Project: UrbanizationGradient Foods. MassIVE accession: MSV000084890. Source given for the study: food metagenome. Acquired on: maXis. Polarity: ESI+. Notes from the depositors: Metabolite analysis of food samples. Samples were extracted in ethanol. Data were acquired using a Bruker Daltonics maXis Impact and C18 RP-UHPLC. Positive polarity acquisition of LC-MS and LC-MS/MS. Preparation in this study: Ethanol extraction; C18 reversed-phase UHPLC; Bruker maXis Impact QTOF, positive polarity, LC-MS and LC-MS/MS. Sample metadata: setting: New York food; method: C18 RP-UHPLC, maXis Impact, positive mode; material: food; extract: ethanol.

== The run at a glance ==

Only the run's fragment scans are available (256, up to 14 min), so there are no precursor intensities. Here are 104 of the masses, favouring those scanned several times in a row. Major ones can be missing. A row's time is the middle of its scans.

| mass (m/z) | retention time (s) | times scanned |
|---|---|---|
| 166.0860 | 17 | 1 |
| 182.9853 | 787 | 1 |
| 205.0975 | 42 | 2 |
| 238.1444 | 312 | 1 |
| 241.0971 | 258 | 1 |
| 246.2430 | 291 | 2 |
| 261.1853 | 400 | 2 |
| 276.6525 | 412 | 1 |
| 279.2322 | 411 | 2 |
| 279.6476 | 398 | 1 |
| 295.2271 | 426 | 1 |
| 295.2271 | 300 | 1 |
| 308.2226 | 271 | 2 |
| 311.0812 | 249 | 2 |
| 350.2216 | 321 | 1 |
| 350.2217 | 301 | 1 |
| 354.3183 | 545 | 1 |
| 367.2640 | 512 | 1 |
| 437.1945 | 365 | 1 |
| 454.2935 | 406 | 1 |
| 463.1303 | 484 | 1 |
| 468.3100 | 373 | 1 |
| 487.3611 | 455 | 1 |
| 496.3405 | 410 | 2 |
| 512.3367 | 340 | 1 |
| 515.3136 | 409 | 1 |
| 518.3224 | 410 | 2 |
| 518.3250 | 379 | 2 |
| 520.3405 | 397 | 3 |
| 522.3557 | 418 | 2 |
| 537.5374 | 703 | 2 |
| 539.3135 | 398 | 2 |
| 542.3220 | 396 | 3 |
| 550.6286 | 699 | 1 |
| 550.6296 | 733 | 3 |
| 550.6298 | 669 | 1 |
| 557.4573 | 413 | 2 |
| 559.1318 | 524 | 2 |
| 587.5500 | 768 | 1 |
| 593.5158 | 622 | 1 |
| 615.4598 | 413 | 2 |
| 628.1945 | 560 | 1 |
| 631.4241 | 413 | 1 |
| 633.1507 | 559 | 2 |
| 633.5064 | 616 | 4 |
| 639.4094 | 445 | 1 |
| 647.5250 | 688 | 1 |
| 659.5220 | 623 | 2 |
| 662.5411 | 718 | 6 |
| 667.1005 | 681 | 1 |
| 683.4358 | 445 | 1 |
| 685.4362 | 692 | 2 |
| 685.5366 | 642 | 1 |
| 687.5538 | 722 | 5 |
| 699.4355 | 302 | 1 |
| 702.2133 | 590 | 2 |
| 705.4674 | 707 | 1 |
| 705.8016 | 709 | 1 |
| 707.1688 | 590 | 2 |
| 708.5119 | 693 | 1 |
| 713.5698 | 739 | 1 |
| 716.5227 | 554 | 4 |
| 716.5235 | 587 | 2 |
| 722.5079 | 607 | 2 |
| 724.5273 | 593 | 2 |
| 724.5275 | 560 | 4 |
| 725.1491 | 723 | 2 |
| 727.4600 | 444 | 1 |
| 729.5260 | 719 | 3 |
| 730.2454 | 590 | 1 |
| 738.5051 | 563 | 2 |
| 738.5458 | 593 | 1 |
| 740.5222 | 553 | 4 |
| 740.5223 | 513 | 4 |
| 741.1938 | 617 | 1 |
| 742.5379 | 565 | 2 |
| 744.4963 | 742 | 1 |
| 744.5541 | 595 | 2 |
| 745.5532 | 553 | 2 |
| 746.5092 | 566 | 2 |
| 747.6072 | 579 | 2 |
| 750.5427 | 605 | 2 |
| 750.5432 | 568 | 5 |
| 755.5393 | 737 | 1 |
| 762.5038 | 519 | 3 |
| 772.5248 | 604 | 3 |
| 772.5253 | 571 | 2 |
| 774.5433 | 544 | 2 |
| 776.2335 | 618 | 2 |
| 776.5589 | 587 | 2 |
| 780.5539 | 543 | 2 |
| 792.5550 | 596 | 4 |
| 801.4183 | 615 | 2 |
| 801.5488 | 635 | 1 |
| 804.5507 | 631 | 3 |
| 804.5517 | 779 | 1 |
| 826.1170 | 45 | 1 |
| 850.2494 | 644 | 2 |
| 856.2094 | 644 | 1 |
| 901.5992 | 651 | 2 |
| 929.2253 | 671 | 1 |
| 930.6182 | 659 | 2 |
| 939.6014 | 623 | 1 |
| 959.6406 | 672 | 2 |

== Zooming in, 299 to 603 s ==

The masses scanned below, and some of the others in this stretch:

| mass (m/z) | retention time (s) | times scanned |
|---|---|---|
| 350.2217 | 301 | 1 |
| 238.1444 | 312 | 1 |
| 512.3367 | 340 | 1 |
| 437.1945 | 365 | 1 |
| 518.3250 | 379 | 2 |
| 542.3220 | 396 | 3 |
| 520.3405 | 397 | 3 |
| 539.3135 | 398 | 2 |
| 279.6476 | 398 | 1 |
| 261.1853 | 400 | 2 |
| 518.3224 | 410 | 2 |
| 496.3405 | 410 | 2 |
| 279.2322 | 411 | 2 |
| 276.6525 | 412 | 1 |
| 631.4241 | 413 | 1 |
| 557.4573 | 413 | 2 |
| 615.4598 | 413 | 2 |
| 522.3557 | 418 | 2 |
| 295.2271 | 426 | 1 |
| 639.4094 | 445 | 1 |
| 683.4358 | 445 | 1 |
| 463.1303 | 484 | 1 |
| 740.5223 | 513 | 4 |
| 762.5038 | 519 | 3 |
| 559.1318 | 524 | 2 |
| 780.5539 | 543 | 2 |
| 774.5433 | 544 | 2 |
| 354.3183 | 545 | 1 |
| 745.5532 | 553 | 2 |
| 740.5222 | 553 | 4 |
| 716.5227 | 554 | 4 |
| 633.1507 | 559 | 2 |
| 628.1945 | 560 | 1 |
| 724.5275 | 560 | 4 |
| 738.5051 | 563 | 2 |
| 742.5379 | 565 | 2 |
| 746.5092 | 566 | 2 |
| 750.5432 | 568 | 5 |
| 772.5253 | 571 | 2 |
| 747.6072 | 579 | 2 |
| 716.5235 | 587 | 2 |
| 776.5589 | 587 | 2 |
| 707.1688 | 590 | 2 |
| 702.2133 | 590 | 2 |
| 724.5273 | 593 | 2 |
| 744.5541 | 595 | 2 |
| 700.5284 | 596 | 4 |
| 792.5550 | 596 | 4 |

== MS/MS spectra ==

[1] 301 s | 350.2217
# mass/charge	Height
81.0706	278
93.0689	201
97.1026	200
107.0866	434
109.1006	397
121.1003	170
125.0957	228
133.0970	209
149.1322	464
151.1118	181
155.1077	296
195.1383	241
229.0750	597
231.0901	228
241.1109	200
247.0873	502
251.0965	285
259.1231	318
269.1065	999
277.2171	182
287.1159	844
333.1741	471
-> Low-mass fragments fit 155.1077 C9H15O2+, 133.0970 C5H13N2O2+, 81.0706 C6H9+.

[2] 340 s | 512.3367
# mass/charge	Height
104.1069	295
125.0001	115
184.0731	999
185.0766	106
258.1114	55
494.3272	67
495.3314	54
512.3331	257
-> A weak lead: LPC 16:0;O, C24H50NO8P, [M+H]+.
Peaks: 104.1069 C5H14NO+; 125.0001 C2H6O4P+; 258.1114 C8H21NO6P+; 494.3272 C24H49NO7P+ (H2O lost); 512.3331 C24H51NO8P+ (precursor)

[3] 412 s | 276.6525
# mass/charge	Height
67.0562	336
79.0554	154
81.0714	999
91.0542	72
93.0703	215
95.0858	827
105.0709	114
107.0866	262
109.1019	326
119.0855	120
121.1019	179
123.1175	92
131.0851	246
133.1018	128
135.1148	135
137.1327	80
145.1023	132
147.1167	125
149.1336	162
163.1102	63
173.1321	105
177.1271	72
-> No confident match or formula.

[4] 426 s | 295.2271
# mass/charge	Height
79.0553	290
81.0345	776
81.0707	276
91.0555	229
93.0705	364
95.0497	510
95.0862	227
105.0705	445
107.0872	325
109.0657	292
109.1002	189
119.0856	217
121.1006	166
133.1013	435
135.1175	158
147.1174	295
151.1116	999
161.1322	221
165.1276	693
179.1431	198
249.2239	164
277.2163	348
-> Probably FA 18:3;O, C18H30O3, as [M+H]+.
Peaks: 79.0553 C6H7+; 81.0345 C5H5O+; 81.0707 C6H9+; 91.0555 C7H7+; 93.0705 C7H9+; 95.0497 C6H7O+; 95.0862 C7H11+; 105.0705 C8H9+; 109.0657 C7H9O+; 119.0856 C9H11+; 133.1013 C10H13+; 135.1175 C10H15+; 147.1174 C11H15+; 151.1116 C10H15O+; 161.1322 C12H17+; 165.1276 C11H17O+; 179.1431 C12H19O+; 277.2163 C18H29O2+ (H2O lost)

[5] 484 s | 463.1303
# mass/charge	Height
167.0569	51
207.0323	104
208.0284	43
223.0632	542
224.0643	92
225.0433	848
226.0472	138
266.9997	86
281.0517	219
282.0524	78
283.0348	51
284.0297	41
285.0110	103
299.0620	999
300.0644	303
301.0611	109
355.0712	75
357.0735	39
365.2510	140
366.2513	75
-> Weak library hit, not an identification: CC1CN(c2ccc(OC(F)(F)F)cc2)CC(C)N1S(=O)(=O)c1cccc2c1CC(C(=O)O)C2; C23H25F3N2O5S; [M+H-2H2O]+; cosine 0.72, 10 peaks. Low-mass fragments fit 167.0569 C6H7N4O2+.

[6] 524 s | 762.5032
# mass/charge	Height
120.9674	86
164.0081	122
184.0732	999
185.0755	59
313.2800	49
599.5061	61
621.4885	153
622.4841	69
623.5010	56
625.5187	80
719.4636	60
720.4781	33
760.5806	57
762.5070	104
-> Tentative composition C41H74NNaO8P+. Likely class: Glycerophospholipids.
Peaks: 164.0081 C2H8NNaO4P+; 599.5061 C39H67O4+; 625.5187 C39H70NaO4+; 719.4636 C39H69NaO8P+ (C2H5N lost); 762.5070 C41H74NNaO8P+ (precursor)

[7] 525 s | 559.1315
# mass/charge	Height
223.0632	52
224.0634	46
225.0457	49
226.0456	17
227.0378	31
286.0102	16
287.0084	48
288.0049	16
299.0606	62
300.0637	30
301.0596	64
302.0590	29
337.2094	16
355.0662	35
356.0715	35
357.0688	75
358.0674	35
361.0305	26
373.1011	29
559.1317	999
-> Not annotated.

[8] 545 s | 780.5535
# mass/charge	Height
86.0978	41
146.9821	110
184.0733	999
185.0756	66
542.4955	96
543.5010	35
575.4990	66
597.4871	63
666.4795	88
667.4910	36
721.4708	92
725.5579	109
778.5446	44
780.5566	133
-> Probably PC 36:5, C44H78NO8P, as [M+H]+.
Peaks: 542.4955 C36H64NO2+; 597.4871 C32H70O7P+; 780.5566 C44H79NO8P+ (precursor)

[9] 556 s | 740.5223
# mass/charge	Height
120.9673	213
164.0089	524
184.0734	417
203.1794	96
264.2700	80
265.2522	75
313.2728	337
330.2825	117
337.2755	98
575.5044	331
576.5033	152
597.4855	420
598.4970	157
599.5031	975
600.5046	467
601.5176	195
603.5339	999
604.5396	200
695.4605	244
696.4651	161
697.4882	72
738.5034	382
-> Composition C41H75NO8P+; not identified further.

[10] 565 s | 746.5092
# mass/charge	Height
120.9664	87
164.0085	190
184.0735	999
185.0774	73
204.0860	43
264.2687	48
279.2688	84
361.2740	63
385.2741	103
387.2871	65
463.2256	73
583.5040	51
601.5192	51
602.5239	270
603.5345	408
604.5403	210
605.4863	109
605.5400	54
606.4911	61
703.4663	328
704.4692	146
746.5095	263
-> Tentative composition C41H74NNaO7P+.
Peaks: 164.0085 C2H8NNaO4P+; 264.2687 C18H34N+; 279.2688 C19H35O+; 361.2740 C23H37O3+; 387.2871 C23H40NaO3+; 606.4911 C40H64NO3+; 746.5095 C41H74NNaO7P+ (precursor)

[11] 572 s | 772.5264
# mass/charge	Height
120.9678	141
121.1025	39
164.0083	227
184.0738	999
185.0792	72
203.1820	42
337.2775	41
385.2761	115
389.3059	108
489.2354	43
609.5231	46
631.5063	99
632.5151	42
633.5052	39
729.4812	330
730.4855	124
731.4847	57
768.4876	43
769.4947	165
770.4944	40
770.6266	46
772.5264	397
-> Composition C43H76NNaO7P+; not identified further. Likely class: Glycerophospholipids. This ion alone may not settle the call.
Peaks: 164.0083 C2H8NNaO4P+; 385.2761 C25H37O3+; 389.3059 C25H41O3+; 632.5151 C37H72NNaO3P+; 772.5264 C43H76NNaO7P+ (precursor)

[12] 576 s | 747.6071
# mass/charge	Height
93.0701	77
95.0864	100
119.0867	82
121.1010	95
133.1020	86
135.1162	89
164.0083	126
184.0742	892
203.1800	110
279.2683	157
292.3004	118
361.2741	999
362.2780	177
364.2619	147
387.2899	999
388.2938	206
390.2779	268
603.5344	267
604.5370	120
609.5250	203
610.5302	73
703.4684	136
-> Low-mass fragments fit 133.1020 C10H13+, 121.1010 C9H13+, 95.0864 C7H11+, 93.0701 C7H9+.

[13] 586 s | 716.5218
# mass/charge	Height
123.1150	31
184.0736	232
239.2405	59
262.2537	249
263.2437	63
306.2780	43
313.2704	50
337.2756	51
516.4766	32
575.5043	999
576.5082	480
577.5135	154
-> Composition C39H75NO8P+; not identified further. Likely class: Glycerophospholipids.
Peaks: 262.2537 C18H32N+; 337.2756 C21H37O3+; 575.5043 C37H67O4+

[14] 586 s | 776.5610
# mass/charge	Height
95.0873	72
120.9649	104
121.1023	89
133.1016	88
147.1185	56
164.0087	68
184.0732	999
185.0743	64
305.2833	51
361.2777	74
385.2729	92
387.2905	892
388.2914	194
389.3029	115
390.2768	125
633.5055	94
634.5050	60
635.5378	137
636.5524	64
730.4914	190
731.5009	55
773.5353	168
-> Composition C45H79NO7P+; not identified further. Likely class: Glycerophospholipids.
Peaks: 121.1023 C9H13+; 133.1016 C10H13+; 385.2729 C18H42O6P+; 387.2905 C25H39O3+; 390.2768 C20H41NO4P+; 636.5524 C39H75NO3P+; 731.5009 C43H72O7P+ (C2H7N lost)

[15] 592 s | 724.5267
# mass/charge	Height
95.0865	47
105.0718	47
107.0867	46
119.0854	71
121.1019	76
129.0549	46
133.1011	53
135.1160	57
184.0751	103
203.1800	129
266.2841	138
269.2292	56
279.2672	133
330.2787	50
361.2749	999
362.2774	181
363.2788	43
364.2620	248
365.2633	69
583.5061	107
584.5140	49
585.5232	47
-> Composition C41H75NO7P+; not identified further. Likely class: Glycerophospholipids.
Peaks: 95.0865 C7H11+; 107.0867 C8H11+; 119.0854 C9H11+; 121.1019 C9H13+; 129.0549 C6H9O3+; 133.1011 C10H13+; 203.1800 C15H23+; 266.2841 C18H36N+; 361.2749 C23H37O3+; 364.2620 C18H39NO4P+

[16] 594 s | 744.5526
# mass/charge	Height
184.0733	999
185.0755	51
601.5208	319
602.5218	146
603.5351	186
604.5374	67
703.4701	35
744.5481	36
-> Composition C41H79NO8P+; not identified further. Likely class: Glycerophospholipids.
Peaks: 601.5208 C39H69O4+; 603.5351 C39H71O4+; 744.5481 C41H79NO8P+ (precursor)

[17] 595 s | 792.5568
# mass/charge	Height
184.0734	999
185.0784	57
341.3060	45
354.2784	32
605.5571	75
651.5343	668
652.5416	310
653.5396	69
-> Composition C45H79NO8P+; not identified further. Likely class: Glycerophospholipids.
Peaks: 341.3060 C21H41O3+

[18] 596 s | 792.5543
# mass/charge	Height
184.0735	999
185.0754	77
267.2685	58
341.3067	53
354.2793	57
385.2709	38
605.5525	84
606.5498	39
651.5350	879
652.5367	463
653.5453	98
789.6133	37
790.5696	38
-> Composition C45H79NO8P+; not identified further. Likely class: Glycerophospholipids.
Peaks: 267.2685 C18H35O+; 341.3067 C21H41O3+; 354.2793 C24H36NO+; 605.5525 C39H73O4+

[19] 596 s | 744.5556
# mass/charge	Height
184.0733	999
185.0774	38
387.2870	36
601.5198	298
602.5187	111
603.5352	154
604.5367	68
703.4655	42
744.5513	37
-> Composition C41H79NO8P+; not identified further. Likely class: Glycerophospholipids.
Peaks: 601.5198 C39H69O4+; 603.5352 C39H71O4+; 744.5513 C41H79NO8P+ (precursor)

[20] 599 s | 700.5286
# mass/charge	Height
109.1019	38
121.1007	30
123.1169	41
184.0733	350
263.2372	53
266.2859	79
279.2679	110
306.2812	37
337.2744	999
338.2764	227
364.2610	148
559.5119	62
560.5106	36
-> Composition C39H75NO7P+; not identified further. Likely class: Glycerophospholipids.
Peaks: 123.1169 C9H15+; 263.2372 C18H31O+; 266.2859 C18H36N+; 337.2744 C21H37O3+; 364.2610 C18H39NO4P+; 559.5119 C37H67O3+

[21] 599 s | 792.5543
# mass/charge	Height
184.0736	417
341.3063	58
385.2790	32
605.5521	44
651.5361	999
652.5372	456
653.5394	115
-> Composition C45H79NO8P+; not identified further. Likely class: Glycerophospholipids.
Peaks: 341.3063 C21H41O3+; 605.5521 C39H73O4+; 651.5361 C43H71O4+

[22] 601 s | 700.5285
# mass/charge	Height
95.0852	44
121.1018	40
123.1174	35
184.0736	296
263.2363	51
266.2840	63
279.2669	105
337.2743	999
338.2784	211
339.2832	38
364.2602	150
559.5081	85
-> Composition C39H75NO7P+; not identified further. Likely class: Glycerophospholipids.
Peaks: 95.0852 C7H11+; 337.2743 C21H37O3+

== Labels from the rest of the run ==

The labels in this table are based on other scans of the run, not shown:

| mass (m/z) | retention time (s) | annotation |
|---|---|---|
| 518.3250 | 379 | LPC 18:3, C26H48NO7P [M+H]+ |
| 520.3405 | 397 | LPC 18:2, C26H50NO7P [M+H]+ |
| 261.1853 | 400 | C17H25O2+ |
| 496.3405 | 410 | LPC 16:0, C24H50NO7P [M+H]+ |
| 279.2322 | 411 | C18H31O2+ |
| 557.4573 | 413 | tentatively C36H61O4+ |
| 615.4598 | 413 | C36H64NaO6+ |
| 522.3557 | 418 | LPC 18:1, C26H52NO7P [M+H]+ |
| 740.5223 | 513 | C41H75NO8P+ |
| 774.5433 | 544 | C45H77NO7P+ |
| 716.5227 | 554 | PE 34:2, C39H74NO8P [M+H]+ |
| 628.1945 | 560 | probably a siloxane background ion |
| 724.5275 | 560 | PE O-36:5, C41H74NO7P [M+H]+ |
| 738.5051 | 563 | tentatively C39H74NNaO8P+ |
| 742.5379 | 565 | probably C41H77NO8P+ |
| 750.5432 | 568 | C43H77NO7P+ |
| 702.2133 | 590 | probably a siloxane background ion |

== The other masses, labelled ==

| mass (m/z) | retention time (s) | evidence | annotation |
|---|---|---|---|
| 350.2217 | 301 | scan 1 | unknown |
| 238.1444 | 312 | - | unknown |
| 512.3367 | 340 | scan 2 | tentatively LPC 16:0;O, C24H50NO8P [M+H]+ |
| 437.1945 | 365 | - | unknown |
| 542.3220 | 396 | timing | probably [M+Na]+ of the molecule that gives 520.3405 (LPC 18:2) |
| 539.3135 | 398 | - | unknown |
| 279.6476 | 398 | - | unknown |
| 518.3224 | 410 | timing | probably [M+Na]+ of the molecule that gives 496.3405 (LPC 16:0) |
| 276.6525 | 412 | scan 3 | unknown |
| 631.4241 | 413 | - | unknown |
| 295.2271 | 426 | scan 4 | likely FA 18:3;O, C18H30O3 [M+H]+ |
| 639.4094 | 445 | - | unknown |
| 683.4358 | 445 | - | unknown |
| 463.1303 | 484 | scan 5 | unknown |
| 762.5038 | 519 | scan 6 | tentatively C41H74NNaO8P+ |
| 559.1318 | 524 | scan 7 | unknown |
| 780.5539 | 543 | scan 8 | likely PC 36:5, C44H78NO8P [M+H]+ |
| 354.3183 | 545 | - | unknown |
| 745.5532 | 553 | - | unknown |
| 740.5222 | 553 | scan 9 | probably C41H75NO8P+ |
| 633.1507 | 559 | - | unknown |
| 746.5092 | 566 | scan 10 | tentatively C41H74NNaO7P+ |
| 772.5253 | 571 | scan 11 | probably C43H76NNaO7P+ |
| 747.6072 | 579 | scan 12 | unknown |
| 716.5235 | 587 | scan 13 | C39H75NO8P+ |
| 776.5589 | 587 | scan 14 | C45H79NO7P+ |
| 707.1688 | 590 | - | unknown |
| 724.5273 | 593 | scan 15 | C41H75NO7P+ |
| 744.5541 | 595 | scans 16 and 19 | C41H79NO8P+ |
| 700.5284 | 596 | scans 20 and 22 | C39H75NO7P+ |
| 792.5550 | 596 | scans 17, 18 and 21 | C45H79NO8P+ |

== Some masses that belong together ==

- At 397 s, 2 masses probably come from one molecule, LPC 18:2 (C26H50NO7P): 520.3405 [M+H]+ and 542.3220 [M+Na]+.
- At 410 s, 2 masses probably come from one molecule, LPC 16:0 (C24H50NO7P): 496.3405 [M+H]+ and 518.3224 [M+Na]+.